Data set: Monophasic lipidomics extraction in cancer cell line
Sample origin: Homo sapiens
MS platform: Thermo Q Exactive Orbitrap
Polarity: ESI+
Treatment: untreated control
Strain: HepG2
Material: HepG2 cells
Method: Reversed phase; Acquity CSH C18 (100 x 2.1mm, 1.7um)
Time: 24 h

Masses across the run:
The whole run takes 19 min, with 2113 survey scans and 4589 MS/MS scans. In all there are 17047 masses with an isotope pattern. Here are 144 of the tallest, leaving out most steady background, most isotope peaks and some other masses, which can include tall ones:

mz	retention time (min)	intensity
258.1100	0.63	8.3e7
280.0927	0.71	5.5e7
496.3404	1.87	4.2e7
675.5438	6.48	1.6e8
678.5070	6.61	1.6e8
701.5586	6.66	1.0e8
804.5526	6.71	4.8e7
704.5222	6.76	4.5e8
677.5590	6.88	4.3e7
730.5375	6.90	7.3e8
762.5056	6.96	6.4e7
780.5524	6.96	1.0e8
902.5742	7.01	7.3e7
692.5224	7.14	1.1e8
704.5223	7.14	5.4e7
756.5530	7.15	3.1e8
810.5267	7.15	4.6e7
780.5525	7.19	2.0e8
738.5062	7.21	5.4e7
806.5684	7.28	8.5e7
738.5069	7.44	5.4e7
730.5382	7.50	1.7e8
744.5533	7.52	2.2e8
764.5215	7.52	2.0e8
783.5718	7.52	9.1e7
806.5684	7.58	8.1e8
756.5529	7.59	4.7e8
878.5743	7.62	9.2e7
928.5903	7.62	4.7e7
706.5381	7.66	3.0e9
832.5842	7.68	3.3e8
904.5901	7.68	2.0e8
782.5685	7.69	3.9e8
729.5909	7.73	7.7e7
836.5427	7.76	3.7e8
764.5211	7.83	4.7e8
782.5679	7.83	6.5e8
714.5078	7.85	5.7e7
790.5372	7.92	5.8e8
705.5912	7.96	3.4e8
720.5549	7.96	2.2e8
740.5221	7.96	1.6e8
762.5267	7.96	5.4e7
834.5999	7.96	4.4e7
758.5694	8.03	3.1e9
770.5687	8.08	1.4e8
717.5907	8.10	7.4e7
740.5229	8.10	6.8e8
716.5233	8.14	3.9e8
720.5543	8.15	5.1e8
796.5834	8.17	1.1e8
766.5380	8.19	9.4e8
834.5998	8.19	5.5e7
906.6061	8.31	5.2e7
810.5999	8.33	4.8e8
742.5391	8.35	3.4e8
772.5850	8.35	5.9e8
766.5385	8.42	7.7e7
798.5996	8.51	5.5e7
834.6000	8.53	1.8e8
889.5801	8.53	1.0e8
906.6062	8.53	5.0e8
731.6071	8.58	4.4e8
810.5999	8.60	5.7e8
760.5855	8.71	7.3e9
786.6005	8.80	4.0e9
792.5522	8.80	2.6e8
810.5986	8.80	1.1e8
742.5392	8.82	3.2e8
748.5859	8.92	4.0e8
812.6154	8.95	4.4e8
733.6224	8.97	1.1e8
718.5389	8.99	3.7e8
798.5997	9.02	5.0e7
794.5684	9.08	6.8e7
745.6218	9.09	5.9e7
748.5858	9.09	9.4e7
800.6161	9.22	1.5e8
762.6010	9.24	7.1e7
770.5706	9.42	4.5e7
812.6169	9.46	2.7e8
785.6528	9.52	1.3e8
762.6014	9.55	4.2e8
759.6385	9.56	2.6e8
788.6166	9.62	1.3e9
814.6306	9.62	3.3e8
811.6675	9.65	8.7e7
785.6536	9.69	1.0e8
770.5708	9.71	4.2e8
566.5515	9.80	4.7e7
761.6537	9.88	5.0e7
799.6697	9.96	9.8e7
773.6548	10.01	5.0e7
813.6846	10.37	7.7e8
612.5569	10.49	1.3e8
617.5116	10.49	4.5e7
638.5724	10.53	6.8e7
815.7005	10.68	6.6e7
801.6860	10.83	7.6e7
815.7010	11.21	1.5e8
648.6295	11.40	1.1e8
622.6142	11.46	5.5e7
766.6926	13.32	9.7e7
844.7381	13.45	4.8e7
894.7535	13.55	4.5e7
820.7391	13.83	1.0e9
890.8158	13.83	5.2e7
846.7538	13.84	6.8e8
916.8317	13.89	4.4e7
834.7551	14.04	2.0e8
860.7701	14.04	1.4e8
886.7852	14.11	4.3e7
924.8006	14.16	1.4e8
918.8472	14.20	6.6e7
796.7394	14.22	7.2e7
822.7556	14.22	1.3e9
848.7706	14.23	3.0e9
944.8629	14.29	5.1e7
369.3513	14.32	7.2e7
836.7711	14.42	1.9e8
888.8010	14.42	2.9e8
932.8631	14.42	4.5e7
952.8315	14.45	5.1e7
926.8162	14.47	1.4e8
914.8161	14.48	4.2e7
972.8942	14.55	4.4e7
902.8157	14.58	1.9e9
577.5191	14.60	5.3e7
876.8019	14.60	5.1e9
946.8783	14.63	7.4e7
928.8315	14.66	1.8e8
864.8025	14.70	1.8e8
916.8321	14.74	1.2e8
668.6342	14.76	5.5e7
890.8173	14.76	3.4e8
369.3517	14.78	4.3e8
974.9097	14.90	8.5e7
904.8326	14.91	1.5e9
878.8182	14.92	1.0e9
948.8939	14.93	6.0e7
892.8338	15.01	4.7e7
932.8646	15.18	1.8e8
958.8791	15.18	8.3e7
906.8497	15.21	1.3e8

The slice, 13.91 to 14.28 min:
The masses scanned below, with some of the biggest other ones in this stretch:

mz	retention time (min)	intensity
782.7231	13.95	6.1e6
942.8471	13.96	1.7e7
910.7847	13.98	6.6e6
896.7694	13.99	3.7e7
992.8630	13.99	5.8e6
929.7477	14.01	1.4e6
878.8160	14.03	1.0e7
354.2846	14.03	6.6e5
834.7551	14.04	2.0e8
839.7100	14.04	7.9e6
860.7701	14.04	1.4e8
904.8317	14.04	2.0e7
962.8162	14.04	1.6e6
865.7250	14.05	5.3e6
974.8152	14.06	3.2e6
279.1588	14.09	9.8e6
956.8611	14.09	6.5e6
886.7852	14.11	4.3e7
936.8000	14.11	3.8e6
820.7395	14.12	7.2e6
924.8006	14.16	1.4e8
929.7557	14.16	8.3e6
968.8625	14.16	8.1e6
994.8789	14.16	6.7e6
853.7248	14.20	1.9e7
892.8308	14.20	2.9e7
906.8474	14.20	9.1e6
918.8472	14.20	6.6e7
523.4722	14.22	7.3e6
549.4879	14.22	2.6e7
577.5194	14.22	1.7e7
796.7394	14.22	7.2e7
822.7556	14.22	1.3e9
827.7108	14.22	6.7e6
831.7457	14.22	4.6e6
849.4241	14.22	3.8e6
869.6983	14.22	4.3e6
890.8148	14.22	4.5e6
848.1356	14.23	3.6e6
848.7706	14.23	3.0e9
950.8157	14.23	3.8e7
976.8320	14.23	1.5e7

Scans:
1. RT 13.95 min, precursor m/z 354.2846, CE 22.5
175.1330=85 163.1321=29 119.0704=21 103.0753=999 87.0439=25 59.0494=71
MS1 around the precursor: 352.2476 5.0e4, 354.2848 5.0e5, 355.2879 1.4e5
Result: Likely formula C17H36O6 ([M+NH4]+, ion C17H40NO6+). Class: Organooxygen compounds.
Chance of each structure for C17H36O6 [M+NH4]+: CCCCOCCOCCOCOCCOCCOCCCC: 0.24 | something else: 0.76

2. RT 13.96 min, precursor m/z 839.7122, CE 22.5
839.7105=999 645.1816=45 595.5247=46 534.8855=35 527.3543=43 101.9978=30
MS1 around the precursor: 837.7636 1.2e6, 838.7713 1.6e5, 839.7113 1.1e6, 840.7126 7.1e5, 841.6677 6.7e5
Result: Composition C52H96NaO6+; not identified further. This ion alone may not settle the call.

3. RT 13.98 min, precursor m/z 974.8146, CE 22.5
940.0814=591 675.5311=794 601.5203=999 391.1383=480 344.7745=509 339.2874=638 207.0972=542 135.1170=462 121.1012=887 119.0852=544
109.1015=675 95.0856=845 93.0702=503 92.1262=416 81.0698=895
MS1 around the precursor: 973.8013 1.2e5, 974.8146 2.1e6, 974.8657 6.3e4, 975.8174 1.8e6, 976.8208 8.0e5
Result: Likely formula C63H104O6 ([M+NH4]+, ion C63H108NO6+). Class: Glycerolipids.

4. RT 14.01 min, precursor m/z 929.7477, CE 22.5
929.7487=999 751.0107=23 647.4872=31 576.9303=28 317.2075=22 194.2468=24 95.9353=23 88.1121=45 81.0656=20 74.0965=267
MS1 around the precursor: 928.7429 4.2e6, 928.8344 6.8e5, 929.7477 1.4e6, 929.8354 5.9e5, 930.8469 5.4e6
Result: Ion formula probably C59H100NaO6+. What was isolated is the M+2 isotope of that ion.

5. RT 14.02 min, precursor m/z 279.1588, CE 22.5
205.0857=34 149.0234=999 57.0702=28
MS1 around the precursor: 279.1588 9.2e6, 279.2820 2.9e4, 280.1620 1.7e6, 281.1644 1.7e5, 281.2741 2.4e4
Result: Likely formula C16H22O4 ([M+H]+, ion C16H23O4+). Class: Benzene and substituted derivatives.
Chance of each structure for C16H22O4 [M+H]+: Dibutyl phthalate, CCCCOC(=O)c1ccccc1C(=O)OCCCC: 0.44 | Diisobutyl phthalate, CC(C)COC(=O)c1ccccc1C(=O)OCC(C)C: 0.10 | Octyl hydrogen phthalate, CCCCCCCCOC(=O)c1ccccc1C(=O)O: 0.06 | Butyl isobutyl phthalate, CCCCOC(=O)c1ccccc1C(=O)OCC(C)C: 0.05 | something else: 0.35

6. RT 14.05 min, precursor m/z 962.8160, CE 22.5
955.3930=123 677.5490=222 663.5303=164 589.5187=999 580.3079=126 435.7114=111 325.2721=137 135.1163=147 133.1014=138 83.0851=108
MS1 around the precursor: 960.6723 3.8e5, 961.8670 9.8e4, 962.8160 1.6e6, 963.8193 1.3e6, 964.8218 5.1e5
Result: Lipid: TG 59:8 (C62H104O6, [M+NH4]+). Sum composition; the individual chains are not resolved.

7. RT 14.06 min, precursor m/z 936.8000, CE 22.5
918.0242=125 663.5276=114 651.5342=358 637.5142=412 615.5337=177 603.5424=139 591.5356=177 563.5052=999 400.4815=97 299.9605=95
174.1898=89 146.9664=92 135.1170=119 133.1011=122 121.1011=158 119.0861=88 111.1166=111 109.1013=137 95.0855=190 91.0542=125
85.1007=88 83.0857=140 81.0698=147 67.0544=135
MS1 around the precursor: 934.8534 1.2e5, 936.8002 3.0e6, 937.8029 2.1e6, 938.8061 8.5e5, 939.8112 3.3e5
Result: Ion formula probably C60H106NO6+.

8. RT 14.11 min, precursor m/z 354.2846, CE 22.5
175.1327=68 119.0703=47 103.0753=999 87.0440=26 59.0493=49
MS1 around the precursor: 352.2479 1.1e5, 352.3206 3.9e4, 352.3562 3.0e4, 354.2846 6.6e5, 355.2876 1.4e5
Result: Likely formula C17H36O6 ([M+NH4]+, ion C17H40NO6+). Class: Organooxygen compounds.
Chance of each structure for C17H36O6 [M+NH4]+: CCCCOCCOCCOCOCCOCCOCCCC: 0.24 | something else: 0.76

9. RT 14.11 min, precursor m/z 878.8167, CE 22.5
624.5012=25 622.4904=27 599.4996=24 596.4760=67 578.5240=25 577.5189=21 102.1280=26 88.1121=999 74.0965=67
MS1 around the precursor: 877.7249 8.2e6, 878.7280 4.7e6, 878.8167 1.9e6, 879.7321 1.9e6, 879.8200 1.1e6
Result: Ion formula probably C55H108NO6+. The spectrum may be mixed.

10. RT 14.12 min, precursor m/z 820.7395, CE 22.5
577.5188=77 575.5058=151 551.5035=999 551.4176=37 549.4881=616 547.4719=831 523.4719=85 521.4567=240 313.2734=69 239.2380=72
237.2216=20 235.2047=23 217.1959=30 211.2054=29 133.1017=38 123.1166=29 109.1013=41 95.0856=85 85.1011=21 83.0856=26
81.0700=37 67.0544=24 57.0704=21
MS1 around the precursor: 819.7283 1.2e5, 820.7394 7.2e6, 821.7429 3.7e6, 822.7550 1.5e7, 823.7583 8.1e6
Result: Fragment formulas: 551.5035 C35H67O4+, 547.4719 C35H63O4+. [M+NH4]+ of TG 48:2, C51H94O6 (rule-based lipid annotation).

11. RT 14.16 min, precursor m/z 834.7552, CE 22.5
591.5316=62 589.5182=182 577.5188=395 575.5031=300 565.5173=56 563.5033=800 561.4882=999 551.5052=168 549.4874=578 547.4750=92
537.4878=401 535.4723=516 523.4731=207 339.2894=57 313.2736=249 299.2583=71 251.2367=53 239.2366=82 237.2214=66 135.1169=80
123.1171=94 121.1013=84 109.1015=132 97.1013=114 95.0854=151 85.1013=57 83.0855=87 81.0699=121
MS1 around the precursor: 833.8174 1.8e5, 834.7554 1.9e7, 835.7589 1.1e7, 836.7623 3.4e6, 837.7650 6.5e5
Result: Level 3: TG 49:2 | C52H96O6 | [M+NH4]+. Only the total of carbons and double bonds is known.

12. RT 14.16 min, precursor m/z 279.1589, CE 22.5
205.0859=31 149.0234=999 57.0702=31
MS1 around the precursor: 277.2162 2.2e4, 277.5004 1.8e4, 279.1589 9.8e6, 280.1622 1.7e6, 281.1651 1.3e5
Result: Likely formula C16H22O4 ([M+H]+, ion C16H23O4+). Class: Benzene and substituted derivatives.
Chance of each structure for C16H22O4 [M+H]+: Dibutyl phthalate, CCCCOC(=O)c1ccccc1C(=O)OCCCC: 0.44 | Diisobutyl phthalate, CC(C)COC(=O)c1ccccc1C(=O)OCC(C)C: 0.09 | Butyl isobutyl phthalate, CCCCOC(=O)c1ccccc1C(=O)OCC(C)C: 0.06 | Octyl hydrogen phthalate, CCCCCCCCOC(=O)c1ccccc1C(=O)O: 0.05 | something else: 0.36

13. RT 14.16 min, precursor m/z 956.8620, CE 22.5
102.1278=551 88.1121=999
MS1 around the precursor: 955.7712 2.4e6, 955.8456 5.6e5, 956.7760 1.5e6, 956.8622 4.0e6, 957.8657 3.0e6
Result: Ion formula probably C61H114NO6+. A better scan would help confirm this.

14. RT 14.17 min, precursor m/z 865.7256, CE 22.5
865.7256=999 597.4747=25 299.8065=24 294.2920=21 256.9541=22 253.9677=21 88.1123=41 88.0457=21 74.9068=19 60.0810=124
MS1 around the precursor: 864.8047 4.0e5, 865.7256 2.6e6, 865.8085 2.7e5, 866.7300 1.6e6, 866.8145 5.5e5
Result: Composition C54H98NaO6+; not identified further. This ion alone may not settle the call.

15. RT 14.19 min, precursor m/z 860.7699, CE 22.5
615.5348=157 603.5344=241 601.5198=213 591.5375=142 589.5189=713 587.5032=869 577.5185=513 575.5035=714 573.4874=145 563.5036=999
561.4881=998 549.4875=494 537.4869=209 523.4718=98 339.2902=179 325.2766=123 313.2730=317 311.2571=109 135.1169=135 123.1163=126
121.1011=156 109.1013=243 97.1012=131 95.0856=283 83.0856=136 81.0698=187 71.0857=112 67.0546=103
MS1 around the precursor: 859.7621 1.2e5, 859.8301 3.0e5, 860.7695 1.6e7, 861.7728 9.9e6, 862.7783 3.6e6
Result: Level 3: TG 51:3 | C54H98O6 | [M+NH4]+. Sum composition; the individual chains are not resolved.

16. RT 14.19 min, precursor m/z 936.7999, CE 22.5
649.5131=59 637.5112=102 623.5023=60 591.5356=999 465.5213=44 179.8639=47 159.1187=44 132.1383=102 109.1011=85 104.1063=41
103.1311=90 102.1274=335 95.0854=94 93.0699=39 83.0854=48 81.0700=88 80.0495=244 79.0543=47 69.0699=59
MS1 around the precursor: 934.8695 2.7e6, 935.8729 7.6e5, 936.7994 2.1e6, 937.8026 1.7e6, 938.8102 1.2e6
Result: Ion formula probably C60H106NO6+.

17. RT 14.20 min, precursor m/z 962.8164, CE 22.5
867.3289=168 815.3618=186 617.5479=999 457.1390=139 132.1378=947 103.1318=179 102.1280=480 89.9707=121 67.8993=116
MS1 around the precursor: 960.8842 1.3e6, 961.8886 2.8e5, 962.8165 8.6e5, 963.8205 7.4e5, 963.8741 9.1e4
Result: Ion formula probably C62H108NO6+.

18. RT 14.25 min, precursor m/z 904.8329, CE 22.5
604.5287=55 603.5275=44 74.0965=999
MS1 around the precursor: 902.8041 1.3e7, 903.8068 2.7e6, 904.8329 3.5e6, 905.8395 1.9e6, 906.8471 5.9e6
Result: Ion formula probably C57H110NO6+. A better scan would help confirm this.

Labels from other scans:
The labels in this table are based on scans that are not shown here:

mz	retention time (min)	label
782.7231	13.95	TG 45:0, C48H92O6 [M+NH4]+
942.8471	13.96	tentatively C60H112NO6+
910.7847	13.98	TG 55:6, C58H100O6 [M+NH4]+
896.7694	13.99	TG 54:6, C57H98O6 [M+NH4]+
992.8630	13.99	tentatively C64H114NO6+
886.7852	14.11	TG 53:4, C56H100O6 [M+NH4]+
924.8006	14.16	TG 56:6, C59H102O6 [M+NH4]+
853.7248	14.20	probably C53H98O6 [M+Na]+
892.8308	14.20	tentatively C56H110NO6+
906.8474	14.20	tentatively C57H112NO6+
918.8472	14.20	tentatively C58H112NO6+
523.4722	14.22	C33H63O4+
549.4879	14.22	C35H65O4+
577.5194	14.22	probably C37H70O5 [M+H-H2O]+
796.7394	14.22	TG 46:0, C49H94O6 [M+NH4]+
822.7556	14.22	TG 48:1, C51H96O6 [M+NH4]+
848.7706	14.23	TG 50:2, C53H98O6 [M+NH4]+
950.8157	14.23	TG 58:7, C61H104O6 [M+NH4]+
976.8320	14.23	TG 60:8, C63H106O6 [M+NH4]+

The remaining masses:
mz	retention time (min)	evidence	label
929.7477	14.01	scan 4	perhaps an isotope peak of C59H100NaO6+
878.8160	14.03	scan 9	tentatively C55H108NO6+ (the spectrum may be mixed)
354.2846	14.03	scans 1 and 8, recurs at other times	probably C17H36O6 [M+NH4]+ (perhaps background, or a peak's tail)
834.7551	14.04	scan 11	TG 49:2, C52H96O6 [M+NH4]+
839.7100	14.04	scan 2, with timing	probably [M+Na]+ of the molecule that gives 834.7551 (TG 49:2)
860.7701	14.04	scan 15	TG 51:3, C54H98O6 [M+NH4]+
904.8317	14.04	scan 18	tentatively C57H110NO6+
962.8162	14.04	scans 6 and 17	TG 59:8, C62H104O6 [M+NH4]+
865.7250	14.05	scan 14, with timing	probably [M+Na]+ of the molecule that gives 860.7701 (TG 51:3)
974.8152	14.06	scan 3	probably C63H104O6 [M+NH4]+
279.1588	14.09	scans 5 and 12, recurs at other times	probably C16H22O4 [M+H]+ (perhaps background, or a peak's tail)
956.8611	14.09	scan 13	tentatively C61H114NO6+
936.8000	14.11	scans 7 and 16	tentatively C60H106NO6+
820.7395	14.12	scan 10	TG 48:2, C51H94O6 [M+NH4]+
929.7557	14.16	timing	probably [M+Na]+ of the molecule that gives 924.8006 (TG 56:6)
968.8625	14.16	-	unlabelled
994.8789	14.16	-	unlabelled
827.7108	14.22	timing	probably [M+Na]+ of the molecule that gives 822.7556 (TG 48:1)
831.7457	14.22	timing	probably [M+H]+ of the molecule that gives 848.7706 (TG 50:2)
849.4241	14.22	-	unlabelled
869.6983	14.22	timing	probably [M+K]+ of the molecule that gives 848.7706 (TG 50:2)
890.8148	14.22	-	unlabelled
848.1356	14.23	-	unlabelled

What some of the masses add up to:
- At 14.04 min, 2 masses probably come from one molecule, TG 49:2 (C52H96O6): 834.7551 [M+NH4]+ and 839.7100 [M+Na]+.
- At 14.04 min, 2 masses probably come from one molecule, TG 51:3 (C54H98O6): 860.7701 [M+NH4]+ and 865.7250 [M+Na]+.
- At 14.16 min, 2 masses probably come from one molecule, TG 56:6 (C59H102O6): 924.8006 [M+NH4]+ and 929.7557 [M+Na]+.
- At 14.22 min, 2 masses probably come from one molecule, TG 48:1 (C51H96O6): 822.7556 [M+NH4]+ and 827.7108 [M+Na]+.
- At 14.23 min, 3 masses probably come from one molecule, TG 50:2 (C53H98O6): 848.7706 [M+NH4]+, 831.7457 [M+H]+ and 869.6983 [M+K]+.